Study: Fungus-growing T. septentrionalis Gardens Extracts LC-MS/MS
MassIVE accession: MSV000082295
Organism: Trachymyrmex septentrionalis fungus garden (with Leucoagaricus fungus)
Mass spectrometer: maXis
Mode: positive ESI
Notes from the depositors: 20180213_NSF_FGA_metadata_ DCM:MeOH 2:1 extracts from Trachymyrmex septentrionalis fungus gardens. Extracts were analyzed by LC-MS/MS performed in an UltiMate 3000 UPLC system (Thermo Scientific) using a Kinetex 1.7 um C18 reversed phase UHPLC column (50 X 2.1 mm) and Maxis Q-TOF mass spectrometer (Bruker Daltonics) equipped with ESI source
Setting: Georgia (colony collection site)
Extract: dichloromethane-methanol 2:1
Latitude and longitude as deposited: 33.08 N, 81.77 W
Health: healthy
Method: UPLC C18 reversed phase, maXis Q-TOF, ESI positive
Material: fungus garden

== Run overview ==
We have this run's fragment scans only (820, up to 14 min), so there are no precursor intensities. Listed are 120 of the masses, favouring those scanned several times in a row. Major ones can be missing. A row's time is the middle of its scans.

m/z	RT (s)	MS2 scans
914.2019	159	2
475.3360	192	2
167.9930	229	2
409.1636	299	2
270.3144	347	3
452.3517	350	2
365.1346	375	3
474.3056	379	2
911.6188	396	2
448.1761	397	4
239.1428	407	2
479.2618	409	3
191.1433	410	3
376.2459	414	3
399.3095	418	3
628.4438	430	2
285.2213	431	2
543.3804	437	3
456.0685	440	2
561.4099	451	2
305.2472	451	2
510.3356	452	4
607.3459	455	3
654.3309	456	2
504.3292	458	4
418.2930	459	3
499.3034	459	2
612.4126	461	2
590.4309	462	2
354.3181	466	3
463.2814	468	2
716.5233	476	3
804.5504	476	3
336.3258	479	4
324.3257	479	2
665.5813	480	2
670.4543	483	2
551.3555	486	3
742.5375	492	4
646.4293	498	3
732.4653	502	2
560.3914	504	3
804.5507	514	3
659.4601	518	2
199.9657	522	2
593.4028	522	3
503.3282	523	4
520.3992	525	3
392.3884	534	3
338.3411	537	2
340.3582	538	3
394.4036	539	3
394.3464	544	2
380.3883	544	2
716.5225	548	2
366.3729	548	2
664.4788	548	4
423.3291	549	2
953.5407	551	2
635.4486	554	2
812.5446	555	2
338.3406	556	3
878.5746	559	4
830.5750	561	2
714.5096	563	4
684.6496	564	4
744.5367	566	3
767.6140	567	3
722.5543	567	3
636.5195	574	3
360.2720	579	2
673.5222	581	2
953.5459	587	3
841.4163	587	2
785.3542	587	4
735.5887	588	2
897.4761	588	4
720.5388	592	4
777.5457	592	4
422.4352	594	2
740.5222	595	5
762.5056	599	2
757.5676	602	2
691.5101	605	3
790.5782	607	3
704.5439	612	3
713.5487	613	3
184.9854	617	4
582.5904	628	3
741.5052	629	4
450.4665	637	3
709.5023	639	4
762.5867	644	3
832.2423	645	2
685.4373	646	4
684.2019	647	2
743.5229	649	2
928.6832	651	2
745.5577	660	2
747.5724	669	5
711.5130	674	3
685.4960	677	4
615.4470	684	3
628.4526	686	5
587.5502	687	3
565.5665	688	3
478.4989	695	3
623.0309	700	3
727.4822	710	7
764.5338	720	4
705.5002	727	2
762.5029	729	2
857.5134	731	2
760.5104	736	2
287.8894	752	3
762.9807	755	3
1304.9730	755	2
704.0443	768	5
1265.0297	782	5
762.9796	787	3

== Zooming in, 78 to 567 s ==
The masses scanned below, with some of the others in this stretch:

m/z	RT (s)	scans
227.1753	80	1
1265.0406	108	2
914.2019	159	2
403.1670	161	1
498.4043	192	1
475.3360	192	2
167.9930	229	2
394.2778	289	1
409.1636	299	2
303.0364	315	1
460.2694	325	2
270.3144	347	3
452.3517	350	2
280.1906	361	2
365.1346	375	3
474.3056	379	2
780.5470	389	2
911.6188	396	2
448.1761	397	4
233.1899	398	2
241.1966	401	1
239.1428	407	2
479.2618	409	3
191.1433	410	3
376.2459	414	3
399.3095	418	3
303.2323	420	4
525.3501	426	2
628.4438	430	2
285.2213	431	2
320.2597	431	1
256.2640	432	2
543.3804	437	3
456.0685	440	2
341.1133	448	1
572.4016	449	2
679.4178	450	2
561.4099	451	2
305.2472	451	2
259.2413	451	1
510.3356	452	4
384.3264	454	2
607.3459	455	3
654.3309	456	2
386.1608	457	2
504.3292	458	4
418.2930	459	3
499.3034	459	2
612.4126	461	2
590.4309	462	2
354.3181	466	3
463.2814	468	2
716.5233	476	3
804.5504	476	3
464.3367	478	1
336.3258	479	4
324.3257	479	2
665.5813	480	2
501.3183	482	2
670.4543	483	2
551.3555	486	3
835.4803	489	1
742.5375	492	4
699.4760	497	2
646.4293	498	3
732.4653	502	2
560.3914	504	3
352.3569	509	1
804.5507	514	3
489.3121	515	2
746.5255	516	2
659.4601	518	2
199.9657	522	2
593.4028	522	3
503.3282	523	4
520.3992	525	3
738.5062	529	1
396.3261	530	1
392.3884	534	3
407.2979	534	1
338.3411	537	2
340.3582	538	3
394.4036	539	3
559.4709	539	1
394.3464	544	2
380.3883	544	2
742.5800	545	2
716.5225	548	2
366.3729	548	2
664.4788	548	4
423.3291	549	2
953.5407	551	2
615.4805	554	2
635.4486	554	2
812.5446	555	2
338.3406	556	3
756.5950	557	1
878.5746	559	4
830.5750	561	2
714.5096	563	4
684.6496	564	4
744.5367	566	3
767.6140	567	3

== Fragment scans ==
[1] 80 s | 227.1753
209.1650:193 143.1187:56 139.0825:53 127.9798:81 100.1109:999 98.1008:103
Ion formula C12H23N2O2+; adduct and structure open.

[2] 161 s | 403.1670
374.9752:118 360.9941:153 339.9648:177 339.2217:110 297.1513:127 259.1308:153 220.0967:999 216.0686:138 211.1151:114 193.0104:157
Tentative formulas, best first: C21H27N2O4S+, score 0.16. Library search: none.

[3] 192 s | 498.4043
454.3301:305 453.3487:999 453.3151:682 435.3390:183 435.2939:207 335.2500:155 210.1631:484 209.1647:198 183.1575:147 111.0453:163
Losses from the precursor: C2H7N to 453.3487. By mass alone: 111.0453 C6H7O2+. No formula scored well. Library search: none.

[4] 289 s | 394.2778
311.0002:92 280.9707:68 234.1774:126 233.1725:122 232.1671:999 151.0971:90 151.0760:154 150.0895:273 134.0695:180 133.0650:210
Tentative formulas, best first: C19H40NO7+, score 0.14. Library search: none.

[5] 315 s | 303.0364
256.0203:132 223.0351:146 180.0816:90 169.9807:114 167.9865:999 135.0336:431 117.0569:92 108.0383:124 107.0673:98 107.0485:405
Tentative formulas, best first: C10H11F3KN2O3+, score 0.10. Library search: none.

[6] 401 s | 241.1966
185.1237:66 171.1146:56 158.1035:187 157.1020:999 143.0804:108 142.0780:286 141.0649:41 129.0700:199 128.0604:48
Best ion formula, uncertain: C18H25+. May be an in-source fragment.

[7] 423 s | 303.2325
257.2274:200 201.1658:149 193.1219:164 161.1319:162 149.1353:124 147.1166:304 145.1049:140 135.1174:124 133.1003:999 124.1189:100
Assigned product ions: 257.2274 C19H29+, 193.1219 C12H17O2+, 161.1319 C12H17+, 147.1166 C11H15+, 135.1174 C10H15+, 133.1003 C10H13+. Ion formula C20H31O2+; adduct and structure open.

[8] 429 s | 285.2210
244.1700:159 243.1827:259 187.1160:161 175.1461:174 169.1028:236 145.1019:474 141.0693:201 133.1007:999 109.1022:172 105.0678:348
Ion formula C20H29O+; adduct and structure open.
Candidates for C20H28O [M+H]+, with the chance of each:
  0.09 3,4-didehydro retinol, CC(C=CC1=C(C)C=CCC1(C)C)=CC=CC(C)=CCO
  0.04 CC(C#CC=C(C)C=CC1=C(C)CCCC1(C)C)=CCO
  0.87 something else

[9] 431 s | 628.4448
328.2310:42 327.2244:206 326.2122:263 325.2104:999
Tentative formulas, best first: C31H68NO7P2+, score 0.19. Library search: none.

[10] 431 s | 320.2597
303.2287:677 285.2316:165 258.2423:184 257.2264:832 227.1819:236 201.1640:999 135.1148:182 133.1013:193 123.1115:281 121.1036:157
C20H34NO2+; most likely C20H30O2 as [M+NH4]+. No structure assigned.

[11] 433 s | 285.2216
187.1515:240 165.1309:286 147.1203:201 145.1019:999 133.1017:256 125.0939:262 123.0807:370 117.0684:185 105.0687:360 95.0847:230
Peaks explained: 145.1019 C11H13+, 133.1017 C10H13+, 123.0807 C8H11O+, 105.0687 C8H9+, 95.0847 C7H11+. Ion formula C20H29O+; adduct and structure open.
Candidates, with the chance of each:
  0.09 Mibolerone, CC1CC2=CC(=O)CCC2C2CCC3(C)C(CCC3(C)O)C12 as [M+H-H2O]+
  0.08 3,4-didehydro retinol, CC(C=CC1=C(C)C=CCC1(C)C)=CC=CC(C)=CCO as [M+H]+
  0.83 something else

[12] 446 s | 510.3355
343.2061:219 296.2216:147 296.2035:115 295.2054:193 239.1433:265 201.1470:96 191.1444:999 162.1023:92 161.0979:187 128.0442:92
Best ion formula, uncertain: C35H44NO2+. This scan alone may not settle the call.

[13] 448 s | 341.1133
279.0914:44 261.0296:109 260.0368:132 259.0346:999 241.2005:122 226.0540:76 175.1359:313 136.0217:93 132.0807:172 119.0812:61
C19H21N2S2+; most likely C19H20N2S2 as [M+H]+. No structure assigned. Class: Benzothiazoles.

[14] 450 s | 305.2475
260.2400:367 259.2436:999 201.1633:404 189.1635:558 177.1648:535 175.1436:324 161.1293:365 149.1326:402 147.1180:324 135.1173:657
Ion formula C20H33O2+; adduct and structure open.

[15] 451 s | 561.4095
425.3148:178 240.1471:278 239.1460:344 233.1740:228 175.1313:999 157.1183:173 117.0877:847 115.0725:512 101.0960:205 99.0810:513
No formula scored well. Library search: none.

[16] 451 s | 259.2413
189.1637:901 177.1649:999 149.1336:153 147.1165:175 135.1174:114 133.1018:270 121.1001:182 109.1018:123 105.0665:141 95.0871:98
Ion formula C19H31+; adduct and structure open.
Candidates, with the chance of each:
  0.08 5alpha-Androstan-3beta-ol, CC12CCCC1C1CCC3CC(O)CCC3(C)C1CC2 as [M+H-H2O]+
  0.05 CCCC=CC=C(C)C=CC1=C(C)CCCC1(C)C as [M+H]+
  0.87 something else

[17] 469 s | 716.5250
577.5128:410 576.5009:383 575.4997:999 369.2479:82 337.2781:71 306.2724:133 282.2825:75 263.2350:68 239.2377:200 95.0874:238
Ion formula C39H75NO8P+; adduct and structure open. Class: Glycerophospholipids.

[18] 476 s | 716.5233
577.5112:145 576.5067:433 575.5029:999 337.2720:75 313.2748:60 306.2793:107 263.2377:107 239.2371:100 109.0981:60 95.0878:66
PE 34:2, C39H74NO8P, [M+H]+; phosphatidylethanolamine by its class-specific fragments.

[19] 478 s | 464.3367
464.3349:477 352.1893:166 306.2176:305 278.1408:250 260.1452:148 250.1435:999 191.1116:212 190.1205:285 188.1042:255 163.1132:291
Best ion formula, uncertain: C27H46NO5+.

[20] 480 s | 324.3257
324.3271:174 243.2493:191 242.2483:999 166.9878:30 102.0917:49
C21H42NO+; most likely C21H41NO as [M+H]+. No structure assigned.
Candidates for C21H41NO [M+H]+, with the chance of each:
  0.23 CCCCCCCCCCCCCCC(=O)NC1CCCCC1 (in silico)
  0.77 something else

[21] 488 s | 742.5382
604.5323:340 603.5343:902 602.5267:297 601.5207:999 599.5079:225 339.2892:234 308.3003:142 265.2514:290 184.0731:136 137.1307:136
Ion formula C41H77NO8P+; adduct and structure open. Class: Glycerophospholipids.

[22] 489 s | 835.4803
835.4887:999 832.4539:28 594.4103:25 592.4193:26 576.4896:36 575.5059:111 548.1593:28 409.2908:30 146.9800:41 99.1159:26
By mass alone: 99.1159 C7H15+. No formula scored well. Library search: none.

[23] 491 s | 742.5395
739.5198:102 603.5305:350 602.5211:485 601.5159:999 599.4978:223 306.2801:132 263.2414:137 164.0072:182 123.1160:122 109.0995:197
[M+H]+ of PE 36:3, C41H76NO8P (rule-based lipid annotation).

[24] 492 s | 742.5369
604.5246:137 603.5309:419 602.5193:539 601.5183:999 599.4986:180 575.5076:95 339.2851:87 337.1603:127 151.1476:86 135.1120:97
Assigned ions: 601.5183 C39H69O4+, 151.1476 C11H19+. Ion formula C41H77NO8P+; adduct and structure open. Class: Glycerophospholipids.

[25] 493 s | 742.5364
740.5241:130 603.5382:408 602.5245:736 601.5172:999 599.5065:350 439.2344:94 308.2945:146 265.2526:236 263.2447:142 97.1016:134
Ion formula C41H77NO8P+; adduct and structure open. Class: Glycerophospholipids.

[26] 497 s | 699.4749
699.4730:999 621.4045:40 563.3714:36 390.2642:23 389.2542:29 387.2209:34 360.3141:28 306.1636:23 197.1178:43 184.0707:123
No formula scored well. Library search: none.

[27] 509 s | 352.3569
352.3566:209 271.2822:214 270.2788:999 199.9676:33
C23H46NO+; most likely C23H45NO as [M+H]+. No structure assigned.
Candidates for C23H45NO [M+H]+, with the chance of each:
  0.25 N-cyclohexylheptadecanamide, CCCCCCCCCCCCCCCCC(=O)NC1CCCCC1
  0.04 CCCCCCCCCCCCCCCC(=O)N(C)C1CCCCC1 (in silico)
  0.71 something else

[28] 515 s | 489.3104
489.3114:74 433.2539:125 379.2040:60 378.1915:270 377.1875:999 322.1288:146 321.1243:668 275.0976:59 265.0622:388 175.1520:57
Peaks explained: 377.1875 C21H30O4P+, 321.1243 C17H22O4P+, 265.0622 C13H14O4P+. C29H46O4P+; most likely C29H45O4P as [M+H]+. No structure assigned. Class: Organic phosphoric acids and derivatives.

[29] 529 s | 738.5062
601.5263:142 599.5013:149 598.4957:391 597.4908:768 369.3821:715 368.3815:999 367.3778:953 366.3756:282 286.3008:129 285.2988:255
Peaks explained: 598.4957 C35H69NO4P+, 597.4908 C39H65O4+, 366.3756 C24H48NO+. phosphatidylethanolamine; PE 36:5; C41H72NO8P; [M+H]+.

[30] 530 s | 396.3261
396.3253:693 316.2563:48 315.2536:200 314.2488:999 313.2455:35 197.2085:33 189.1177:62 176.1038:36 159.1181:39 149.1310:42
Best ion formula, uncertain: C27H42NO+.

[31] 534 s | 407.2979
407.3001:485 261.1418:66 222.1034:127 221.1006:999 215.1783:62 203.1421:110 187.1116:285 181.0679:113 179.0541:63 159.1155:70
Tentative formulas, best first: C25H43O2S+, score 0.68. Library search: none.

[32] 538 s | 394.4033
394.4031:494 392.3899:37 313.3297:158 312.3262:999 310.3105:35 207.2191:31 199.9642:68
C26H52NO+; most likely C26H51NO as [M+H]+. No structure assigned.
Candidates for C26H51NO [M+H]+, with the chance of each:
  0.12 CCCCCCCCCCCCCCCCCCCC(=O)NC1CCCCC1 (in silico)
  0.88 something else

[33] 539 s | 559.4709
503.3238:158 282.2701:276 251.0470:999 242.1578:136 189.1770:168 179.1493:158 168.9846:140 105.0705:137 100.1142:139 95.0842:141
Best ion formula, uncertain: C36H63O4+. This scan alone may not settle the call. Some main peaks are unassigned, so the spectrum may be mixed.

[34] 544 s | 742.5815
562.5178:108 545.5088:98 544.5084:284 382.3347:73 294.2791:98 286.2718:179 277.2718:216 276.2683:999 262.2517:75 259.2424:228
[M+H]+ of HexCer 36:2;O3, C42H79NO9.

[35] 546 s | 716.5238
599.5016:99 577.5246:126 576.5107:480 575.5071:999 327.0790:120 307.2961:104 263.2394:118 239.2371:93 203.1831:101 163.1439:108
Fragment formulas: 575.5071 C37H67O4+, 239.2371 C16H31O+. PE 34:2, C39H74NO8P, [M+H]+; phosphatidylethanolamine by its class-specific fragments.

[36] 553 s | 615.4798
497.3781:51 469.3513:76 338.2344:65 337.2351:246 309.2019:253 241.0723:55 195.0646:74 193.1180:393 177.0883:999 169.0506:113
No formula scored well. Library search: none.

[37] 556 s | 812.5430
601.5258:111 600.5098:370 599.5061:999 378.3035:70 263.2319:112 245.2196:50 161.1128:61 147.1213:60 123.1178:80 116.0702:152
Best ion formula, uncertain: C44H79NO10P+. Class: Glycerophospholipids.

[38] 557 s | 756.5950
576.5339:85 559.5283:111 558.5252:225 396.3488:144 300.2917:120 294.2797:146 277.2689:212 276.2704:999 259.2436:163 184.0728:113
C43H82NO9+; most likely C43H81NO9 as [M+H]+. No structure assigned. Class: Sphingolipids.

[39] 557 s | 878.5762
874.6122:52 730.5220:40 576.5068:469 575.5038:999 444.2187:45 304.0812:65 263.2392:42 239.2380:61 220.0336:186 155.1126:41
Peaks explained: 575.5038 C37H67O4+, 444.2187 C28H30NO4+, 263.2392 C18H31O+, 239.2380 C16H31O+. Ion formula C45H85NO13P+; adduct and structure open. Class: Glycerophospholipids.

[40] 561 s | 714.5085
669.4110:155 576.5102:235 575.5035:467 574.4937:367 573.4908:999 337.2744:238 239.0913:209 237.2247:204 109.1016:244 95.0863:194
PE 34:3, C39H72NO8P, [M+H]+; phosphatidylethanolamine by its class-specific fragments. Sum composition; the individual chains are not resolved.

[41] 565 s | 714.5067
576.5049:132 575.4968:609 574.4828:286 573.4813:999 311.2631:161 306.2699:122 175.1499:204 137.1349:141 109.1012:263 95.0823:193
[M+H]+ of PE 34:3, C39H72NO8P.

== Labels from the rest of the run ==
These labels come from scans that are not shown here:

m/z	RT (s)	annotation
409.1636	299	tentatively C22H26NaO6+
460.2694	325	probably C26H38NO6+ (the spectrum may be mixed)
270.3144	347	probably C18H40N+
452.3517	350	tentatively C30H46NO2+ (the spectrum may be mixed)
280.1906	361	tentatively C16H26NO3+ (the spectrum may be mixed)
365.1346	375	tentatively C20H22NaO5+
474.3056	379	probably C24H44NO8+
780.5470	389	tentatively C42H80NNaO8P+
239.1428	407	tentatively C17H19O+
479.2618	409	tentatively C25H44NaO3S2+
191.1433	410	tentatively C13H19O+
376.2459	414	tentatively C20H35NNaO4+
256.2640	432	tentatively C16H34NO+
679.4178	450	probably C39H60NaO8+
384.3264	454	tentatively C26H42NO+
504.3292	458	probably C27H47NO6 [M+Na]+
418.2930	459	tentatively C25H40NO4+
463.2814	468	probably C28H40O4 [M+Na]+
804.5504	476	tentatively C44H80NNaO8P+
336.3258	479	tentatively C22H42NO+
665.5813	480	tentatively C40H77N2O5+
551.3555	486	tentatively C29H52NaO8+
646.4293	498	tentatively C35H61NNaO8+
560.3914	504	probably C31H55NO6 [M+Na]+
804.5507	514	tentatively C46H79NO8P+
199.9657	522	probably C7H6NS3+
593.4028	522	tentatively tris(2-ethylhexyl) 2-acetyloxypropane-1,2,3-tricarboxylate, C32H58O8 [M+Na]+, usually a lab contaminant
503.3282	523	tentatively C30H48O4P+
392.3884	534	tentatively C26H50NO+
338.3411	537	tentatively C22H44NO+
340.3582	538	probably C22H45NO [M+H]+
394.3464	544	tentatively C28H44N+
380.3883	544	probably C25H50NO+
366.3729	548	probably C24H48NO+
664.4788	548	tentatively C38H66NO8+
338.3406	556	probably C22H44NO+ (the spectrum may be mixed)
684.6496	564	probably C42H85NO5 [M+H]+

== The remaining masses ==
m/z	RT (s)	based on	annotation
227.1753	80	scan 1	C12H23N2O2+
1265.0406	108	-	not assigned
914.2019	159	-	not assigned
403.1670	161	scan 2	not assigned
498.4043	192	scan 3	not assigned
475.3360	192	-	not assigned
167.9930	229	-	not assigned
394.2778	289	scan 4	not assigned
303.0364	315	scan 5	not assigned
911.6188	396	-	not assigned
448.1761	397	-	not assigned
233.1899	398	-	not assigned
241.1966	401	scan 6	tentatively C18H25+
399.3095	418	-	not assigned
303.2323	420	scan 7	C20H31O2+
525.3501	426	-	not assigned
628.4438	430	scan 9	not assigned
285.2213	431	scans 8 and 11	C20H29O+
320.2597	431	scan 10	probably C20H30O2 [M+NH4]+
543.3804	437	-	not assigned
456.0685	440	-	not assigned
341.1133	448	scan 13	probably C19H20N2S2 [M+H]+
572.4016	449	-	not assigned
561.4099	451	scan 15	not assigned
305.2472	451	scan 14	C20H33O2+
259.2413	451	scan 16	C19H31+
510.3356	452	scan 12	tentatively C35H44NO2+
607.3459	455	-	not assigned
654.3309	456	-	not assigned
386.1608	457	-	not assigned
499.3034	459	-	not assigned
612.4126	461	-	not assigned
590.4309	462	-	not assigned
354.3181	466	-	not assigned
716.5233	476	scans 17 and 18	PE 34:2, C39H74NO8P [M+H]+
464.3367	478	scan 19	tentatively C27H46NO5+
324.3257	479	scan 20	probably C21H41NO [M+H]+
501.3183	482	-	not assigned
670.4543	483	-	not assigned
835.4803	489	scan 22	not assigned
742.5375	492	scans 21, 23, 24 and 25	PE 36:3, C41H76NO8P [M+H]+
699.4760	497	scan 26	not assigned
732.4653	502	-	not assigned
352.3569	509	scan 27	probably C23H45NO [M+H]+
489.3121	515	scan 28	probably C29H45O4P [M+H]+
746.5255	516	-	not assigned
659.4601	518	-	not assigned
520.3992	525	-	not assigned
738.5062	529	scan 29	PE 36:5, C41H72NO8P [M+H]+
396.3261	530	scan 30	tentatively C27H42NO+
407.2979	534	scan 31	not assigned
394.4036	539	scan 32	probably C26H51NO [M+H]+
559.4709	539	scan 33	tentatively C36H63O4+ (the spectrum may be mixed)
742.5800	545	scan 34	HexCer 36:2;O3, C42H79NO9 [M+H]+
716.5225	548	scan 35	PE 34:2, C39H74NO8P [M+H]+
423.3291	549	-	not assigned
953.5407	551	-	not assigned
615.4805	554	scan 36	not assigned
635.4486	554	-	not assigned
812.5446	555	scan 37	tentatively C44H79NO10P+
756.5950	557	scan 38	probably C43H81NO9 [M+H]+
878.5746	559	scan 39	C45H85NO13P+
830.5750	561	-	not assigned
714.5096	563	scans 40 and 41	PE 34:3, C39H72NO8P [M+H]+
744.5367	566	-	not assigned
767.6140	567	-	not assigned